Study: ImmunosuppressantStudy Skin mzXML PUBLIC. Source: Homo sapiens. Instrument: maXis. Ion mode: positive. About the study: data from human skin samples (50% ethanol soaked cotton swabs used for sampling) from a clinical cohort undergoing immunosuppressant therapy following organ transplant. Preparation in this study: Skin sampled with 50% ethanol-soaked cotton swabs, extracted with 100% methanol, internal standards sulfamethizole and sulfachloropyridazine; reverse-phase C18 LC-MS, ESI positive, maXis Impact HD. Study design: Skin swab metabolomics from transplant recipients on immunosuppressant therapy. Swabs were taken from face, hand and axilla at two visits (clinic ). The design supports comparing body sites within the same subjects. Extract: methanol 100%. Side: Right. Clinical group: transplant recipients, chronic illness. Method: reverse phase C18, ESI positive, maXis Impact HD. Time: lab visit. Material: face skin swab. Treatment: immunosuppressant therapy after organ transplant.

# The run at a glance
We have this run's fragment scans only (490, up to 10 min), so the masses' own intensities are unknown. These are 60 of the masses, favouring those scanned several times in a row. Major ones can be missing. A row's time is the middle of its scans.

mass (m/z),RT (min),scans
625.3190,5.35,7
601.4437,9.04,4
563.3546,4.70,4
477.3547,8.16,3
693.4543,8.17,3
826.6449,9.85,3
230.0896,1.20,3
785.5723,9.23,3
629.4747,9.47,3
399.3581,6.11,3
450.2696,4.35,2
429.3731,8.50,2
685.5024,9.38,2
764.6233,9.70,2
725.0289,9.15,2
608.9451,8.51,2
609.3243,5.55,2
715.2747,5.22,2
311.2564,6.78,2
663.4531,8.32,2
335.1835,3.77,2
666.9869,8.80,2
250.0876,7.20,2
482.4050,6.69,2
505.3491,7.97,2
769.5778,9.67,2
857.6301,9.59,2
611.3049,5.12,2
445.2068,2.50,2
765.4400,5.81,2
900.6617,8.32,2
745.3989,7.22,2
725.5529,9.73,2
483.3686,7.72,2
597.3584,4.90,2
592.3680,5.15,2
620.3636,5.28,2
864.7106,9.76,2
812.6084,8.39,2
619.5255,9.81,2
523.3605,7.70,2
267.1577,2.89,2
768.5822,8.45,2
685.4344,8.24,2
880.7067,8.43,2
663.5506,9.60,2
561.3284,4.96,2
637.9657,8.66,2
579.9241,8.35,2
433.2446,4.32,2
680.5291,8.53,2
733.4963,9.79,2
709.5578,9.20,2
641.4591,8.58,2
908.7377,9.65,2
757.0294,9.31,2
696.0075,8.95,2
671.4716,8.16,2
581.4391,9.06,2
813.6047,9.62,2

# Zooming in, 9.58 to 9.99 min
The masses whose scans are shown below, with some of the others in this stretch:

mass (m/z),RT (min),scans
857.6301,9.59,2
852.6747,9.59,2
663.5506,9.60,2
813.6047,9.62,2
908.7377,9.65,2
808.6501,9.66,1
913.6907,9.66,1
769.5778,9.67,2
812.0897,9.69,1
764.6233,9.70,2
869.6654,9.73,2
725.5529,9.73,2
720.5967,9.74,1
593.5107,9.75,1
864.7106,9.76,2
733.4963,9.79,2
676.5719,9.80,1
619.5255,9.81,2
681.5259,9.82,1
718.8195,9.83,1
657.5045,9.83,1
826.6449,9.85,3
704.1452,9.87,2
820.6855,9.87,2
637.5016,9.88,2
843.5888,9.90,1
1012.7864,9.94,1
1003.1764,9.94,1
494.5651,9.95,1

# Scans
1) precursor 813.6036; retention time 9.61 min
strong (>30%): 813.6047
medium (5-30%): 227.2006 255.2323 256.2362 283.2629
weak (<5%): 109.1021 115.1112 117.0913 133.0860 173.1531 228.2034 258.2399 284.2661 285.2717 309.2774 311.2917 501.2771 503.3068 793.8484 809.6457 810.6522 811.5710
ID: Likely formula C44H86O11 ([M+Na]+, ion C44H86NaO11+). Confidence 0.84. Likely class: Glycerolipids. This ion alone may not settle the call.
Peak assignments: 109.1021 = C8H13+; 115.1112 = C7H15O+; 117.0913 = C6H13O2+; 173.1531 = C10H21O2+; 227.2006 = C14H27O2+; 255.2323 = C16H31O2+; 283.2629 = C18H35O2+; 813.6047 = C44H86NaO11+ (precursor)

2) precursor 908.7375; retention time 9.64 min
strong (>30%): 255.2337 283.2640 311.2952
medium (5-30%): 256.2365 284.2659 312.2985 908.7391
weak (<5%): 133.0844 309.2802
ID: Likely formula C50H98O12 ([M+NH4]+, ion C50H102NO12+). Confidence 0.80.
Peak assignments: 283.2640 = C18H35O2+; 311.2952 = C20H39O2+; 908.7391 = C50H102NO12+ (precursor)
Chance of each structure for C50H98O12 [M+NH4]+: CCCCCCCCCCCCCCCC(=O)OCCOCCOCCOCCOCCOCCOCCOCCOCCOC(=O)CCCCCCCCCCCCCCC, p=0.48; something else, p=0.52

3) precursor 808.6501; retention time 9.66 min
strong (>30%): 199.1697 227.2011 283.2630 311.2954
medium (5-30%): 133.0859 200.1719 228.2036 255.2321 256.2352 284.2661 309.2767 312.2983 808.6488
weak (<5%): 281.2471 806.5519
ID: Elutes with scan 1, and the two masses fit one molecule, C44H86O11, as [M+Na]+ there and [M+NH4]+ here. That would make the ion C44H90NO11+.
Peak assignments: 199.1697 = C12H23O2+; 227.2011 = C14H27O2+; 255.2321 = C16H31O2+; 281.2471 = C18H33O2+; 283.2630 = C18H35O2+; 311.2954 = C20H39O2+; 808.6488 = C44H90NO11+ (precursor)

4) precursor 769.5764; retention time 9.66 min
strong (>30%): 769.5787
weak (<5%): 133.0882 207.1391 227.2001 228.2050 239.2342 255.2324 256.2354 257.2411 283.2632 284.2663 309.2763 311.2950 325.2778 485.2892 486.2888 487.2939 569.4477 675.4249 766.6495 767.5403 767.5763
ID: Not annotated.

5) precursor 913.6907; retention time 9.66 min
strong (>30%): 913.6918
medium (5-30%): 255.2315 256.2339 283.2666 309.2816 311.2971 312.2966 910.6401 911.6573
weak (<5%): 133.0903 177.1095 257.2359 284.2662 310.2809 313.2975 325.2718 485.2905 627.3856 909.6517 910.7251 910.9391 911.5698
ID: Appears at about the same time as scan 2, and together they fit one molecule, C50H98O12, as [M+NH4]+ there and [M+Na]+ here. The ion is then C50H98NaO12+.

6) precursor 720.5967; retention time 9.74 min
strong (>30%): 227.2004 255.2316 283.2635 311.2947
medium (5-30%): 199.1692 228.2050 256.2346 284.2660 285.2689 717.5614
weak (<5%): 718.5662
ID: [M+NH4]+ of C40H78O9; probably CCCCCCCCCCCCCCCC(=O)OCCOCCOCCOCCOCCOCCOC(=O)CCCCCCCCCCC or a near isomer. Confidence 0.75.
Peak assignments: 199.1692 = C12H23O2+; 227.2004 = C14H27O2+; 255.2316 = C16H31O2+; 283.2635 = C18H35O2+; 311.2947 = C20H39O2+

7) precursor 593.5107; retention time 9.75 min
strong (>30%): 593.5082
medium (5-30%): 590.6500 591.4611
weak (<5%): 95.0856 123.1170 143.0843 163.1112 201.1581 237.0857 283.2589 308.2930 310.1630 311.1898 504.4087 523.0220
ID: By mass alone: 123.1170 C9H15+, 95.0856 C7H11+.

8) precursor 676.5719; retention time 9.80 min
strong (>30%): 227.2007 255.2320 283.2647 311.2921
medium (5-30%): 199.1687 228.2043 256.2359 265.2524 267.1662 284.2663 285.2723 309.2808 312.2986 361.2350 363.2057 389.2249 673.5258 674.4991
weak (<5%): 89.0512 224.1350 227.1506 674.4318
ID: [M+NH4]+ of C38H74O8; a weak lead is CCCCCCCCCCCCCCCC(=O)OCCOCCOCCOCCOCCOC(=O)CCCCCCCCCCC or something close to it. Confidence 0.68.
Peak assignments: 199.1687 = C12H23O2+; 227.2007 = C14H27O2+; 255.2320 = C16H31O2+; 265.2524 = C18H33O+; 283.2647 = C18H35O2+

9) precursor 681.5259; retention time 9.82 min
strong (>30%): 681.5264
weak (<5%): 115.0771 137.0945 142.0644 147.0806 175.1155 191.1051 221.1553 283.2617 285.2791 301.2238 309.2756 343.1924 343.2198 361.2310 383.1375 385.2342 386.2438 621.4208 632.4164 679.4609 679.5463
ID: Appears at about the same time as scan 8, and the two masses fit one molecule, C38H74O8, as [M+NH4]+ there and [M+Na]+ here. That would make the ion C38H74NaO8+.

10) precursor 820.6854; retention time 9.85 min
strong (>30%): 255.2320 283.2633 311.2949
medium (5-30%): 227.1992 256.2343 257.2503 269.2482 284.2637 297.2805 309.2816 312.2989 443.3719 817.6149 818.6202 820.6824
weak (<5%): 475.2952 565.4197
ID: Tentative composition C46H94NO10+. Confidence 0.70.
Peak assignments: 227.1992 = C14H27O2+; 255.2320 = C16H31O2+; 269.2482 = C17H33O2+; 283.2633 = C18H35O2+; 297.2805 = C19H37O2+; 311.2949 = C20H39O2+; 443.3719 = C26H51O5+; 820.6824 = C46H94NO10+ (precursor)
Chance of each structure for C46H90O10 [M+NH4]+: CCCCCCCCCCCCCCCC(=O)OCCOCCOCCOCCOCCOCCOCCOC(=O)CCCCCCCCCCCCCCC, p=0.53; something else, p=0.47

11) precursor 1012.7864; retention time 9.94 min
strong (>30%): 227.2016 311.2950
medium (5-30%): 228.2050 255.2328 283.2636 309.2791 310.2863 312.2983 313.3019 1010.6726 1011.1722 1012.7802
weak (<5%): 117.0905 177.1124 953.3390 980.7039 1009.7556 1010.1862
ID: [M+NH4]+ of C54H106O15; probably CCCCCCCCCCCCCCCCCC(=O)OCCOCCOCCOCCOCCOCCOCCOCCOCCOCCOCCOCCOC(=O)CCCCCCCCCCC or a near isomer. Confidence 0.71. Likely class: Glycerolipids.
Peak assignments: 117.0905 = C6H13O2+; 227.2016 = C14H27O2+; 255.2328 = C16H31O2+; 283.2636 = C18H35O2+; 311.2950 = C20H39O2+; 1012.7802 = C54H110NO15+ (precursor)

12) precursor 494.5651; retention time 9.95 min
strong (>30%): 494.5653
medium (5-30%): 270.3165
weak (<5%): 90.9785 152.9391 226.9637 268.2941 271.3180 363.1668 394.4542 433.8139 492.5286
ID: [M]+ of C34H72N; a weak lead is Dihexadecyldimethylammonium, CCCCCCCCCCCCCCCC[N+](C)(C)CCCCCCCCCCCCCCCC or something close to it.

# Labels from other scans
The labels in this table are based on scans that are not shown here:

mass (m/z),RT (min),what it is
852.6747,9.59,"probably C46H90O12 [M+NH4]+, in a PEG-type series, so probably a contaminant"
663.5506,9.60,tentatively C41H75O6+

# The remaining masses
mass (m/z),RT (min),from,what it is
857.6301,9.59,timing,"probably [M+Na]+ of the molecule that gives 852.6747 (C46H90O12), in a PEG-type series, so probably a contaminant"
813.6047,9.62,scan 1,probably C44H86O11 [M+Na]+
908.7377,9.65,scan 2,probably C50H98O12 [M+NH4]+
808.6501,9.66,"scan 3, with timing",probably [M+NH4]+ of the molecule that gives 813.6047 (C44H86O11)
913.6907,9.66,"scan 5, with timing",probably [M+Na]+ of the molecule that gives 908.7377 (C50H98O12)
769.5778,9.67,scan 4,unassigned
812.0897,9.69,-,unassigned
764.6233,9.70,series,"likely a PEG-type polymer or detergent, in a series 44.026 Da apart in neutral mass"
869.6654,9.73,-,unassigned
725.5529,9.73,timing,"probably [M+Na]+ of the molecule that gives 720.5967 (C40H78O9), usually a lab contaminant"
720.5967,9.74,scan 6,"likely CCCCCCCCCCCCCCCC(=O)OCCOCCOCCOCCOCCOCCOC(=O)CCCCCCCCCCC or an isomer, C40H78O9 [M+NH4]+, usually a lab contaminant"
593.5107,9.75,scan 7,unassigned
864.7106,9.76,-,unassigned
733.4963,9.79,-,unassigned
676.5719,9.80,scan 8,"tentatively CCCCCCCCCCCCCCCC(=O)OCCOCCOCCOCCOCCOC(=O)CCCCCCCCCCC or an isomer, C38H74O8 [M+NH4]+, usually a lab contaminant"
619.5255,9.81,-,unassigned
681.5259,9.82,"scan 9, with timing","probably [M+Na]+ of the molecule that gives 676.5719 (C38H74O8), usually a lab contaminant"
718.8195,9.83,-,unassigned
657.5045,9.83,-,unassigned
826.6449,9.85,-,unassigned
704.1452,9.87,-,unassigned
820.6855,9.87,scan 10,tentatively C46H94NO10+
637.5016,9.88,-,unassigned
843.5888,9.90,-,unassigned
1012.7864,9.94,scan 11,"likely CCCCCCCCCCCCCCCCCC(=O)OCCOCCOCCOCCOCCOCCOCCOCCOCCOCCOCCOCCOC(=O)CCCCCCCCCCC or an isomer, C54H106O15 [M+NH4]+, usually a lab contaminant"
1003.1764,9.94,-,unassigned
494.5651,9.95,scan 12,"tentatively Dihexadecyldimethylammonium or an isomer, C34H72N [M]+, usually a lab contaminant"

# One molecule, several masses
- At 9.59 min, 2 masses probably come from one molecule, C46H90O12, in a PEG-type series, so probably a contaminant: 852.6747 [M+NH4]+ and 857.6301 [M+Na]+.
- At 9.62 min, 2 masses probably come from one molecule, C44H86O11: 813.6047 [M+Na]+ and 808.6501 [M+NH4]+.
- At 9.65 min, 2 masses probably come from one molecule, C50H98O12: 908.7377 [M+NH4]+ and 913.6907 [M+Na]+.
- At 9.74 min, 2 masses probably come from one molecule, likely CCCCCCCCCCCCCCCC(=O)OCCOCCOCCOCCOCCOCCOC(=O)CCCCCCCCCCC or an isomer (C40H78O9), usually a lab contaminant: 720.5967 [M+NH4]+ and 725.5529 [M+Na]+.
- At 9.80 min, 2 masses probably come from one molecule, tentatively CCCCCCCCCCCCCCCC(=O)OCCOCCOCCOCCOCCOC(=O)CCCCCCCCCCC or an isomer (C38H74O8), usually a lab contaminant: 676.5719 [M+NH4]+ and 681.5259 [M+Na]+.